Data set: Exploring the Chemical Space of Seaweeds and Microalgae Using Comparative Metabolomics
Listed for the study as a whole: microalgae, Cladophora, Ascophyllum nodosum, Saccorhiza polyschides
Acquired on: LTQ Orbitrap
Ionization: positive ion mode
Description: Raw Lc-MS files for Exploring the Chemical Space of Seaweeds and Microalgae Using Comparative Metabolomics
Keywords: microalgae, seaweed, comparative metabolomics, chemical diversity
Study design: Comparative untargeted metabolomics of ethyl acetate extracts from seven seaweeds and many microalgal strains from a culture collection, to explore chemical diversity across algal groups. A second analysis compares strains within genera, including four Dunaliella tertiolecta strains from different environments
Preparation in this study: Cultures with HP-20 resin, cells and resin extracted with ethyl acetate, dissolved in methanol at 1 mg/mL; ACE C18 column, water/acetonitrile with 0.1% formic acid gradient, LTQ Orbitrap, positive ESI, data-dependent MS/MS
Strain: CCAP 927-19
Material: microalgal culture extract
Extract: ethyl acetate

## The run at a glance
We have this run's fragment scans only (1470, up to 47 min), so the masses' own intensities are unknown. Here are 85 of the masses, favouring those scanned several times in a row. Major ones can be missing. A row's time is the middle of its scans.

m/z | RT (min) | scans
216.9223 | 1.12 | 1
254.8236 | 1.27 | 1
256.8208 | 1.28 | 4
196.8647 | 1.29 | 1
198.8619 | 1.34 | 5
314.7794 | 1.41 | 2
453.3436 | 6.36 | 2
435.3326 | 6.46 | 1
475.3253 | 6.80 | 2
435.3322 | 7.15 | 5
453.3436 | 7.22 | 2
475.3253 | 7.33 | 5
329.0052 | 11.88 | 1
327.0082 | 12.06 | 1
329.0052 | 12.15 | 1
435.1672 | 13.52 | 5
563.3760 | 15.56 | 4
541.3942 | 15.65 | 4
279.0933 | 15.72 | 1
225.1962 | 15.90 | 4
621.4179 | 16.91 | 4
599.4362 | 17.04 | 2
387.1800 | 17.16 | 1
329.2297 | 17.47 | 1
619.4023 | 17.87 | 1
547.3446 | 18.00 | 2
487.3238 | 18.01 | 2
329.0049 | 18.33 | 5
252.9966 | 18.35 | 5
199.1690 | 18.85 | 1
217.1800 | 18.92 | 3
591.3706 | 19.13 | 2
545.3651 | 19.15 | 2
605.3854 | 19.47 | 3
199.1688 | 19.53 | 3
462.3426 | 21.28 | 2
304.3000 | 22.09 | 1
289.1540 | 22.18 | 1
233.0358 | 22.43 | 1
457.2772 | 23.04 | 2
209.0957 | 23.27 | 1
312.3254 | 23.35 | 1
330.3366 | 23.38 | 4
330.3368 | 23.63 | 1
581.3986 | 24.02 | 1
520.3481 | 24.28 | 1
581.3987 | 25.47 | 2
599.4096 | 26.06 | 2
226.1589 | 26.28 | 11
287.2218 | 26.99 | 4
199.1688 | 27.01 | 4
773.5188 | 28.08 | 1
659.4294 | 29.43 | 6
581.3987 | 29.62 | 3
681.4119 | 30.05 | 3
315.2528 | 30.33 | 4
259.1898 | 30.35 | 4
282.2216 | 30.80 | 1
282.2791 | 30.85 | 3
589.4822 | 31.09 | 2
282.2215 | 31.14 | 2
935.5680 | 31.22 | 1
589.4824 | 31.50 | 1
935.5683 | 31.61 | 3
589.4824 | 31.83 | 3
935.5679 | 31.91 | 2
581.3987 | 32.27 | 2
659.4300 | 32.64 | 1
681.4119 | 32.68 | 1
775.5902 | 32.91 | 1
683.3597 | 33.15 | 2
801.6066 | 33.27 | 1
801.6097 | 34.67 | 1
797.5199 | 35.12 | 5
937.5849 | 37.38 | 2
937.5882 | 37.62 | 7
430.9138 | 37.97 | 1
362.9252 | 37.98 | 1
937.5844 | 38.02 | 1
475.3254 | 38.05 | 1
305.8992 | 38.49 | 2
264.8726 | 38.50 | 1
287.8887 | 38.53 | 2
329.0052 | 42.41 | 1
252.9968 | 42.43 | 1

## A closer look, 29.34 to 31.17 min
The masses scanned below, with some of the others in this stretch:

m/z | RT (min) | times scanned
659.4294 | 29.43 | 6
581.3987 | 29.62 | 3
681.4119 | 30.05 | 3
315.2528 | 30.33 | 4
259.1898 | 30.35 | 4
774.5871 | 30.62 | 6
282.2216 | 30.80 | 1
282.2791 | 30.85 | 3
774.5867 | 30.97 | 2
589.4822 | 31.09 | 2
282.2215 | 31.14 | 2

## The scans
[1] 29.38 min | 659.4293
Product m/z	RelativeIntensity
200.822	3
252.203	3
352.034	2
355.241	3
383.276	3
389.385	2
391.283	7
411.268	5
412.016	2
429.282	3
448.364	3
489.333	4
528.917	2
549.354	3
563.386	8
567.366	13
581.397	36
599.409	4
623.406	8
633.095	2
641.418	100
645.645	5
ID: Tentative composition C42H59O6+.

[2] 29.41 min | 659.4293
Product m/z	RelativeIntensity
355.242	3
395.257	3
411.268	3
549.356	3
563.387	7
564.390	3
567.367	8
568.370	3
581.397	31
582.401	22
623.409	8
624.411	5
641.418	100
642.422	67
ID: [M+H]+ of C42H58O6; best candidate, uncertain: Fucoxanthin, CC(=O)OC1CC(C)(C)C(=C=CC(C)=CC=CC(C)=CC=CC=C(C)C=CC=C(C)C(=O)CC23OC2(C)CC(O)CC3(C)C)C(C)(O)C1.

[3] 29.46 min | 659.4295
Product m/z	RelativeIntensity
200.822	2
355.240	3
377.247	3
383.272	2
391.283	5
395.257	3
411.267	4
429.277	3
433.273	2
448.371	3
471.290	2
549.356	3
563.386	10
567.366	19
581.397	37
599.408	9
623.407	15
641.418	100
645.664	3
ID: Tentative composition C42H59O6+.

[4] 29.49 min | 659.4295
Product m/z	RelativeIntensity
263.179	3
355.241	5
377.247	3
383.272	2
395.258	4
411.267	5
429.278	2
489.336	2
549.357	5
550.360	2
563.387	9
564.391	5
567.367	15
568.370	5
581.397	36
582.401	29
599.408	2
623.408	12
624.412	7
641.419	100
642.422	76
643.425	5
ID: [M+H]+ of C42H58O6; best candidate, uncertain: Fucoxanthin, CC(=O)OC1CC(C)(C)C(=C=CC(C)=CC=CC(C)=CC=CC=C(C)C=CC=C(C)C(=O)CC23OC2(C)CC(O)CC3(C)C)C(C)(O)C1. Class: Prenol lipids.
Annotated peaks:
355.241 = C27H31+
411.267 = C30H35O+
549.357 = C35H49O5+
563.387 = C40H51O2+
567.367 = C35H51O6+
581.397 = C40H53O3+
623.408 = C42H55O4+
641.419 = C42H57O5+
Candidates for C42H58O6 [M+H]+, with the chance of each:
Fucoxanthin, CC(=O)OC1CC(C)(C)C(=C=CC(C)=CC=CC(C)=CC=CC=C(C)C=CC=C(C)C(=O)CC23OC2(C)CC(O)CC3(C)C)C(C)(O)C1: 68%
CC(=O)OC1CC(O)C(=C=C(C)C(C)=CC=CC(C)=CC=CC=C(C)C=CC=C(C)C(=O)CC23OC2(C)CC(O)CC3(C)C)C(C)(C)C1: 4%
CC(=O)OC1CC(C)(C)C(=CCC(C)=CC=CC(C)=CC=CC=C(C)C=CC=C(C)C(=O)CC23OC2(C)CC(O)CC32CC2)C(C)(O)C1: 3%
other: 25%

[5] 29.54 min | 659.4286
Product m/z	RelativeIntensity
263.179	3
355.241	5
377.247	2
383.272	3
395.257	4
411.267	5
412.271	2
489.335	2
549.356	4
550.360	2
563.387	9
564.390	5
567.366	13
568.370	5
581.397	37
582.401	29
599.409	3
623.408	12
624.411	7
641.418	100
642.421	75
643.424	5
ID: [M+H]+ of C42H58O6; best candidate, uncertain: Fucoxanthin, CC(=O)OC1CC(C)(C)C(=C=CC(C)=CC=CC(C)=CC=CC=C(C)C=CC=C(C)C(=O)CC23OC2(C)CC(O)CC3(C)C)C(C)(O)C1.

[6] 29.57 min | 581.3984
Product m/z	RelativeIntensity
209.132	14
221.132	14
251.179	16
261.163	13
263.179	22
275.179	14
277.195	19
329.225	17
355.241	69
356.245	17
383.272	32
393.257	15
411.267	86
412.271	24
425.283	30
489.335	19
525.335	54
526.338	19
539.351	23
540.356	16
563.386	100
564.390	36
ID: Ion C40H53O3+, likely [M+H]+ of C40H52O3; structure open. Class: Prenol lipids.
Annotated peaks:
209.132 = C16H17+
221.132 = C17H17+
251.179 = C19H23+
261.163 = C20H21+
263.179 = C20H23+
275.179 = C21H23+
277.195 = C21H25+
355.241 = C27H31+
383.272 = C29H35+
393.257 = C30H33+
411.267 = C30H35O+
425.283 = C31H37O+
489.335 = C33H45O3+
525.335 = C36H45O3+
539.351 = C37H47O3+

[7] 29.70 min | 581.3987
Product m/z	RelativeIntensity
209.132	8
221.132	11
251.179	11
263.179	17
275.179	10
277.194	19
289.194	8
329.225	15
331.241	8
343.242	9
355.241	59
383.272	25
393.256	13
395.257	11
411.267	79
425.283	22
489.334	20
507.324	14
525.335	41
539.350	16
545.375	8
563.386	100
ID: Ion C40H53O3+, likely [M+H]+ of C40H52O3; structure open. Class: Prenol lipids.
Annotated peaks:
209.132 = C16H17+
221.132 = C17H17+
251.179 = C19H23+
263.179 = C20H23+
275.179 = C21H23+
277.194 = C21H25+
289.194 = C22H25+
343.242 = C26H31+
355.241 = C27H31+
383.272 = C29H35+
395.257 = C26H35O3+
411.267 = C30H35O+
425.283 = C31H37O+
507.324 = C36H43O2+
525.335 = C36H45O3+

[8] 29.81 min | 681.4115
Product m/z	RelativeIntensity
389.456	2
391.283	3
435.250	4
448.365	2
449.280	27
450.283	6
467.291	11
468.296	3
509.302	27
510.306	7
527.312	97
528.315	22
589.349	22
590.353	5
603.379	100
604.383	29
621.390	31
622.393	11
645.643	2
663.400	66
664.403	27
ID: [M+Na]+ of C42H58O6; best candidate, uncertain: Fucoxanthin, CC(=O)OC1CC(C)(C)C(=C=CC(C)=CC=CC(C)=CC=CC=C(C)C=CC=C(C)C(=O)CC23OC2(C)CC(O)CC3(C)C)C(C)(O)C1. Class: Prenol lipids.
Annotated peaks:
449.280 = C31H38NaO+
467.291 = C31H40NaO2+
509.302 = C33H42NaO3+
527.312 = C33H44NaO4+
589.349 = C35H50NaO6+
603.379 = C40H52NaO3+
621.390 = C40H54NaO4+
663.400 = C42H56NaO5+
Candidates for C42H58O6 [M+Na]+, with the chance of each:
Fucoxanthin, CC(=O)OC1CC(C)(C)C(=C=CC(C)=CC=CC(C)=CC=CC=C(C)C=CC=C(C)C(=O)CC23OC2(C)CC(O)CC3(C)C)C(C)(O)C1: 65%
CC(=O)OC1CC(C)(C)C2(C=CC(C)=CC=CC(C)=CC=CC=C(C)C=CC=C(C)C(=O)CC34OC3(C)CC(O)CC4(C)C)OC2(C)C1: 3%
other: 32%

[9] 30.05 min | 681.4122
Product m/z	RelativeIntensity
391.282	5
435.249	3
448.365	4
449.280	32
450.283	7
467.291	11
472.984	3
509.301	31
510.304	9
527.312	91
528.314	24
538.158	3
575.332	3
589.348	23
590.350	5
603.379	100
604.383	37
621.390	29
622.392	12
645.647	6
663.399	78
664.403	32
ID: Ion formula C42H58NaO6+; adduct and structure open.

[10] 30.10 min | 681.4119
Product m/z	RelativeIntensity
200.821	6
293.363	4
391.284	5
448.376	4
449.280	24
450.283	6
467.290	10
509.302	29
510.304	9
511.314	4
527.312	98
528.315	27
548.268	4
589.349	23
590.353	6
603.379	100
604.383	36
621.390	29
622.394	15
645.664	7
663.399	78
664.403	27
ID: [M+Na]+ of C42H58O6; best candidate, uncertain: Fucoxanthin, CC(=O)OC1CC(C)(C)C(=C=CC(C)=CC=CC(C)=CC=CC=C(C)C=CC=C(C)C(=O)CC23OC2(C)CC(O)CC3(C)C)C(C)(O)C1. Class: Prenol lipids.
Annotated peaks:
391.284 = C24H39O4+
509.302 = C33H42NaO3+
527.312 = C33H44NaO4+
589.349 = C35H50NaO6+
603.379 = C40H52NaO3+
621.390 = C40H54NaO4+
Candidates for C42H58O6 [M+Na]+, with the chance of each:
Fucoxanthin, CC(=O)OC1CC(C)(C)C(=C=CC(C)=CC=CC(C)=CC=CC=C(C)C=CC=C(C)C(=O)CC23OC2(C)CC(O)CC3(C)C)C(C)(O)C1: 65%
CC(=O)OC1CC(C)(C)C2(C=CC(C)=CC=CC(C)=CC=CC=C(C)C=CC=C(C)C(=O)CC34OC3(C)CC(O)CC4(C)C)OC2(C)C1: 3%
other: 32%

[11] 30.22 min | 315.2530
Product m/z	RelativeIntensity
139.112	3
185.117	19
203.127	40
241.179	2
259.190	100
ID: [M+H]+ of C18H34O4, probably Dibutyl sebacate, CCCCOC(=O)CCCCCCCCC(=O)OCCCC. Class: Fatty Acyls.
Annotated peaks:
185.117 = C10H17O3+
203.127 = C10H19O4+
259.190 = C14H27O4+
Candidates for C18H34O4 [M+H]+, with the chance of each:
Dibutyl sebacate, CCCCOC(=O)CCCCCCCCC(=O)OCCCC: 87%
other: 13%

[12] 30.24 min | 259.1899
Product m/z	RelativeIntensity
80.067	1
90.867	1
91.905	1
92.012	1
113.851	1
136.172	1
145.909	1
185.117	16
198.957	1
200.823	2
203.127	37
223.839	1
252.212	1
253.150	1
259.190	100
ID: Ion C14H27O4+, likely [M+H]+ of C14H26O4; structure open. A better scan would help confirm this.
Annotated peaks:
185.117 = C10H17O3+
203.127 = C10H19O4+
259.190 = C14H27O4+ precursor
Candidates for C14H26O4 [M+H]+, with the chance of each:
dibutyladipate, CCCCOC(=O)CCCCC(=O)OCCCC: 7%
Diisobutyl adipate, CC(C)COC(=O)CCCCC(=O)OCC(C)C: 3%
10-butoxy-10-oxodecanoic acid, CCCCOC(=O)CCCCCCCCC(=O)O (in silico): 3%
other: 87%

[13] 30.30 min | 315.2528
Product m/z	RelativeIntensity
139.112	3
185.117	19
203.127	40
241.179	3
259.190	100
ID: [M+H]+ of C18H34O4, probably Dibutyl sebacate, CCCCOC(=O)CCCCCCCCC(=O)OCCCC. Class: Fatty Acyls.
Annotated peaks:
185.117 = C10H17O3+
203.127 = C10H19O4+
259.190 = C14H27O4+
Candidates for C18H34O4 [M+H]+, with the chance of each:
Dibutyl sebacate, CCCCOC(=O)CCCCCCCCC(=O)OCCCC: 87%
other: 13%

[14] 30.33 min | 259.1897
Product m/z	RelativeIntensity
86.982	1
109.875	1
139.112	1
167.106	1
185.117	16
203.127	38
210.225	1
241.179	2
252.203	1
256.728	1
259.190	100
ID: Tentative composition C14H27O4+. A better scan would help confirm this.
Annotated peaks:
185.117 = C10H17O3+
203.127 = C10H19O4+
241.179 = C14H25O3+
259.190 = C14H27O4+ precursor

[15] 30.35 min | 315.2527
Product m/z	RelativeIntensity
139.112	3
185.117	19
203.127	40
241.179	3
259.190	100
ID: [M+H]+ of C18H34O4, probably Dibutyl sebacate, CCCCOC(=O)CCCCCCCCC(=O)OCCCC. Class: Fatty Acyls.
Annotated peaks:
185.117 = C10H17O3+
203.127 = C10H19O4+
259.190 = C14H27O4+
Candidates for C18H34O4 [M+H]+, with the chance of each:
Dibutyl sebacate, CCCCOC(=O)CCCCCCCCC(=O)OCCCC: 87%
other: 13%

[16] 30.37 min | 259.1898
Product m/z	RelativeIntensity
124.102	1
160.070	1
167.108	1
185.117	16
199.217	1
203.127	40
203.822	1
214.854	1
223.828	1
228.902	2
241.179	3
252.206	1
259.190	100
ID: Ion C14H27O4+, likely [M+H]+ of C14H26O4; structure open. A better scan would help confirm this.
Annotated peaks:
185.117 = C10H17O3+
203.127 = C10H19O4+
241.179 = C14H25O3+
259.190 = C14H27O4+ precursor
Candidates for C14H26O4 [M+H]+, with the chance of each:
dibutyladipate, CCCCOC(=O)CCCCC(=O)OCCCC: 8%
Diisobutyl adipate, CC(C)COC(=O)CCCCC(=O)OCC(C)C: 4%
10-butoxy-10-oxodecanoic acid, CCCCOC(=O)CCCCCCCCC(=O)O (in silico): 3%
other: 85%

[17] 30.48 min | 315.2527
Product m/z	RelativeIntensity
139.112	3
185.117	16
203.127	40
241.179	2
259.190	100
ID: [M+H]+ of C18H34O4, probably Dibutyl sebacate, CCCCOC(=O)CCCCCCCCC(=O)OCCCC. Class: Fatty Acyls.
Annotated peaks:
185.117 = C10H17O3+
203.127 = C10H19O4+
259.190 = C14H27O4+
Candidates for C18H34O4 [M+H]+, with the chance of each:
Dibutyl sebacate, CCCCOC(=O)CCCCCCCCC(=O)OCCCC: 87%
other: 13%

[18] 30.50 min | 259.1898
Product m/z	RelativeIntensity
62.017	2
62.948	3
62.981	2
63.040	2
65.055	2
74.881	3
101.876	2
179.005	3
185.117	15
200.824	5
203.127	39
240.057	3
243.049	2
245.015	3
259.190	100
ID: Ion C14H27O4+, likely [M+H]+ of C14H26O4; structure open. A better scan would help confirm this.
Annotated peaks:
185.117 = C10H17O3+
203.127 = C10H19O4+
259.190 = C14H27O4+ precursor
Candidates for C14H26O4 [M+H]+, with the chance of each:
dibutyladipate, CCCCOC(=O)CCCCC(=O)OCCCC: 7%
Diisobutyl adipate, CC(C)COC(=O)CCCCC(=O)OCC(C)C: 3%
10-butoxy-10-oxodecanoic acid, CCCCOC(=O)CCCCCCCCC(=O)O (in silico): 3%
other: 87%

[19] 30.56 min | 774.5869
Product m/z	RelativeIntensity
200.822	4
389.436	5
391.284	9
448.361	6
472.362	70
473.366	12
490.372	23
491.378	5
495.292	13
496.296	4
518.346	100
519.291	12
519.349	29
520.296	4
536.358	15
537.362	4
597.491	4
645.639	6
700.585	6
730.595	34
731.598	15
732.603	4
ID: Tentative composition C46H80NO8+.
Annotated peaks:
391.284 = C24H39O4+
472.362 = C26H50NO6+
518.346 = C30H48NO6+
536.358 = C30H50NO7+

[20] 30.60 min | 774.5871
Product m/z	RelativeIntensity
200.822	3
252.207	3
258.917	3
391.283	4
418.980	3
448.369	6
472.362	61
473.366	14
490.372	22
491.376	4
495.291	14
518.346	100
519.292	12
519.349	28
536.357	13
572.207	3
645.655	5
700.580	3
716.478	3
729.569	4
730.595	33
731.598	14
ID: Tentative composition C46H80NO8+.
Annotated peaks:
472.362 = C26H50NO6+
518.346 = C30H48NO6+
536.357 = C30H50NO7+

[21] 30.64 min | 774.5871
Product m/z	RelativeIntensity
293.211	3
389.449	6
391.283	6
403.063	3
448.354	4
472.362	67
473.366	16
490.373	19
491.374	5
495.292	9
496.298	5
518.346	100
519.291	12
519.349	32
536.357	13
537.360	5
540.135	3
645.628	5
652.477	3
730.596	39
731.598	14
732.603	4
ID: Tentative composition C46H80NO8+.
Annotated peaks:
391.283 = C24H39O4+
472.362 = C26H50NO6+
490.373 = C26H52NO7+
518.346 = C30H48NO6+
536.357 = C30H50NO7+
730.596 = C45H80NO6+

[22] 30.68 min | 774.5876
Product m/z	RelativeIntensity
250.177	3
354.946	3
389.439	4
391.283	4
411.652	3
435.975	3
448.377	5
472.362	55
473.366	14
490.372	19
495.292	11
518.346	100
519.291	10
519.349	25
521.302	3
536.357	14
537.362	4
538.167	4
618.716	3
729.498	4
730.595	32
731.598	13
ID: Tentative composition C46H80NO8+.
Annotated peaks:
472.362 = C26H50NO6+
490.372 = C26H52NO7+
518.346 = C30H48NO6+
536.357 = C30H50NO7+

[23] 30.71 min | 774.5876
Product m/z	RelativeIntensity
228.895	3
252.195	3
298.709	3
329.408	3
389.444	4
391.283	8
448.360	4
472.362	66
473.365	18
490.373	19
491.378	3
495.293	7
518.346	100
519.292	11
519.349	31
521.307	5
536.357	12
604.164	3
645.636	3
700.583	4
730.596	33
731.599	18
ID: Tentative composition C46H80NO8+.
Annotated peaks:
472.362 = C26H50NO6+
490.373 = C26H52NO7+
518.346 = C30H48NO6+
536.357 = C30H50NO7+
730.596 = C45H80NO6+

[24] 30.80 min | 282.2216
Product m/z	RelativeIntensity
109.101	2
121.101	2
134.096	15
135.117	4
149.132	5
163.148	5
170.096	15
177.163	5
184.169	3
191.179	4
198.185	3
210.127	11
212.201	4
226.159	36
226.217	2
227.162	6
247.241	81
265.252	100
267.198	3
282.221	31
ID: Ion C20H28N+, likely [M+H]+ of C20H27N; structure open. Much of the strong signal is not assigned to this ion.

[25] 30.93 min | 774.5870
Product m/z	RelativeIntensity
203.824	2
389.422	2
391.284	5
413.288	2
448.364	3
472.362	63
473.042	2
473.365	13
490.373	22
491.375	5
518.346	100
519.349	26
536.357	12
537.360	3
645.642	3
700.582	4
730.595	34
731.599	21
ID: Tentative composition C46H80NO8+.
Annotated peaks:
391.284 = C24H39O4+
472.362 = C26H50NO6+
490.373 = C26H52NO7+
518.346 = C30H48NO6+
536.357 = C30H50NO7+

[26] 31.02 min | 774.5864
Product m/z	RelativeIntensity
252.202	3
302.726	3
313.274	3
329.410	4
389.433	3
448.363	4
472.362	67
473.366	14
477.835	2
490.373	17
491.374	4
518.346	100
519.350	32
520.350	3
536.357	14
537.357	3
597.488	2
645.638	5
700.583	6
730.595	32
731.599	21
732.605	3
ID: Tentative composition C46H80NO8+.
Annotated peaks:
472.362 = C26H50NO6+
490.373 = C26H52NO7+
518.346 = C30H48NO6+
536.357 = C30H50NO7+

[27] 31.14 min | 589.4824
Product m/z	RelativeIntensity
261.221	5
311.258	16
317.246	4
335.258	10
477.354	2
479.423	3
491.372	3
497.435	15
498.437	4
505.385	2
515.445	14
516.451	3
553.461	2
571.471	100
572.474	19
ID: Ion C37H65O5+, likely [M+H]+ of C37H64O5; structure open. Class: Glycerolipids.
Annotated peaks:
261.221 = C18H29O+
311.258 = C19H35O3+
335.258 = C21H35O3+
497.435 = C34H57O2+
515.445 = C34H59O3+
571.471 = C37H63O4+

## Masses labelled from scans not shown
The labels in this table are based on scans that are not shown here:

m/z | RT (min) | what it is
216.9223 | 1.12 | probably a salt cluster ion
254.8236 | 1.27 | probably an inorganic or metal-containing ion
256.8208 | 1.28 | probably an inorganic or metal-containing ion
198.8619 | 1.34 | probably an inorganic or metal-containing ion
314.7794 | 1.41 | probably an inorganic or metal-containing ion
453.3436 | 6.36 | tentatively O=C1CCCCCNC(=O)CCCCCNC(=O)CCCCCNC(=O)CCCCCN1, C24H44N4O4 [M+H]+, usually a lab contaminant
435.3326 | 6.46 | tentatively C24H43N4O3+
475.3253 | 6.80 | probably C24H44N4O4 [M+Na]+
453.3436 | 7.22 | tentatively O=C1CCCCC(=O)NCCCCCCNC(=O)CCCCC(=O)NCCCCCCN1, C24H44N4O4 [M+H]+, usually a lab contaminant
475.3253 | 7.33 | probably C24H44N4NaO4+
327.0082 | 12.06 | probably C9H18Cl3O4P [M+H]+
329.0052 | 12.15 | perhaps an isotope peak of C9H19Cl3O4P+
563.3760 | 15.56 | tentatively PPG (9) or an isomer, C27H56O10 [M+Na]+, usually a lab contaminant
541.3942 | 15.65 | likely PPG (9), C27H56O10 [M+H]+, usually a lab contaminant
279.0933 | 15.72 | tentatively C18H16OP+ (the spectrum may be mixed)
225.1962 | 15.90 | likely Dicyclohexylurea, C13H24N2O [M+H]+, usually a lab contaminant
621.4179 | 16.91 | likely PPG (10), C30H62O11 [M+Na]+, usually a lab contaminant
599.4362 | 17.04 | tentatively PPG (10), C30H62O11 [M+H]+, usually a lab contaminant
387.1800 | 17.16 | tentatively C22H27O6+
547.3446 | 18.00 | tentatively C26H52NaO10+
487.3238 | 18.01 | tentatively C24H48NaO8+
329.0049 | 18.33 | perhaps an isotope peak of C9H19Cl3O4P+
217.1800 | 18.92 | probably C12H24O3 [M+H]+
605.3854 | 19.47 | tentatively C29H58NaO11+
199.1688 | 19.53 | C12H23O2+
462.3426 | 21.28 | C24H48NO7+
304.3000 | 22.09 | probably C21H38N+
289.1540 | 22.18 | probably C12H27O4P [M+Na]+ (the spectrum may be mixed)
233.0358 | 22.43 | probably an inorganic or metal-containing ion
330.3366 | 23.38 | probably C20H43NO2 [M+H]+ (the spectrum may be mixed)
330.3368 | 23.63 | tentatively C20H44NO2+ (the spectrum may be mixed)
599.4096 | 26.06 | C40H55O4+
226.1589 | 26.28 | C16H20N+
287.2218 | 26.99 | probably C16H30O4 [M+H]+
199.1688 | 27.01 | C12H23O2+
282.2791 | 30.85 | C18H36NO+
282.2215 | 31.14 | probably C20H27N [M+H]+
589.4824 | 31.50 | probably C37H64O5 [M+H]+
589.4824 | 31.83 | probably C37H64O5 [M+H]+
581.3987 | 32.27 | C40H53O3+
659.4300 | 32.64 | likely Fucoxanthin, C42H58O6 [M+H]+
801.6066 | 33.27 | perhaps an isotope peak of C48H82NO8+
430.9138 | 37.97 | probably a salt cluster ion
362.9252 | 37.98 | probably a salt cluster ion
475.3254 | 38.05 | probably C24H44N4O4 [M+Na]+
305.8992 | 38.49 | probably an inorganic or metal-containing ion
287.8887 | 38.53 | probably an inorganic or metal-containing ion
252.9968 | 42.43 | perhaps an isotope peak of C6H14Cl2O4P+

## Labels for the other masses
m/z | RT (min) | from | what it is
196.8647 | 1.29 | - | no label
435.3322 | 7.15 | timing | probably [M+H-H2O]+ of the molecule that gives 453.3436 (tentatively O=C1CCCCC(=O)NCCCCCCNC(=O)CCCCC(=O)NCCCCCCN1), usually a lab contaminant
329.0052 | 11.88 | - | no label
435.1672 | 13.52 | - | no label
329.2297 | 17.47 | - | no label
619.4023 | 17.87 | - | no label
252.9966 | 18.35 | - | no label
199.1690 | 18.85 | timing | probably [M+H-H2O]+ of the molecule that gives 217.1800 (C12H24O3)
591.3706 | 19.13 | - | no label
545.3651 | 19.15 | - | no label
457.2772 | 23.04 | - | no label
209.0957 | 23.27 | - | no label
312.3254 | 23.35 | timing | probably [M+H-H2O]+ of the molecule that gives 330.3366 (C20H43NO2)
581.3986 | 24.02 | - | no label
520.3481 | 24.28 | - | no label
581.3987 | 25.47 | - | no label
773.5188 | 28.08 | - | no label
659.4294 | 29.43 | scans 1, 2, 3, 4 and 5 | tentatively Fucoxanthin, C42H58O6 [M+H]+
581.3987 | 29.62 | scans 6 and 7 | probably C40H52O3 [M+H]+
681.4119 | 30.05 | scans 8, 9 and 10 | tentatively Fucoxanthin, C42H58O6 [M+Na]+
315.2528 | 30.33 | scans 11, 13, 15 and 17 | likely Dibutyl sebacate, C18H34O4 [M+H]+, usually a lab contaminant
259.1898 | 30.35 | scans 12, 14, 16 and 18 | probably C14H26O4 [M+H]+
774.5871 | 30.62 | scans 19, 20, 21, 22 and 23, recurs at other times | tentatively C46H80NO8+ (perhaps background, or a peak's tail)
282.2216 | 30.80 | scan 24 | probably C20H27N [M+H]+ (the spectrum may be mixed)
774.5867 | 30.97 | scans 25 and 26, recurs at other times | tentatively C46H80NO8+ (perhaps background, or a peak's tail)
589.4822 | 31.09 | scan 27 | probably C37H64O5 [M+H]+
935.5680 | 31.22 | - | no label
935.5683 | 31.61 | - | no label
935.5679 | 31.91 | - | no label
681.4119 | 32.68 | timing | probably [M+Na]+ of the molecule that gives 659.4300 (likely Fucoxanthin)
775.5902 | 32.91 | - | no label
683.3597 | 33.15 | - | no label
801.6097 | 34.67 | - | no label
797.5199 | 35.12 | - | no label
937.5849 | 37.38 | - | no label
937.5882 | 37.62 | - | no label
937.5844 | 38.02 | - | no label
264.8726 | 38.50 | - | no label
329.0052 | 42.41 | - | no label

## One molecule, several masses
- At 7.22 min, 2 masses probably come from one molecule, tentatively O=C1CCCCC(=O)NCCCCCCNC(=O)CCCCC(=O)NCCCCCCN1 (C24H44N4O4), usually a lab contaminant: 453.3436 [M+H]+ and 435.3322 [M+H-H2O]+.
- At 18.92 min, 2 masses probably come from one molecule, C12H24O3: 217.1800 [M+H]+ and 199.1690 [M+H-H2O]+.
- At 23.38 min, 2 masses probably come from one molecule, C20H43NO2: 330.3366 [M+H]+ and 312.3254 [M+H-H2O]+.
- At 32.64 min, 2 masses probably come from one molecule, likely Fucoxanthin (C42H58O6): 659.4300 [M+H]+ and 681.4119 [M+Na]+.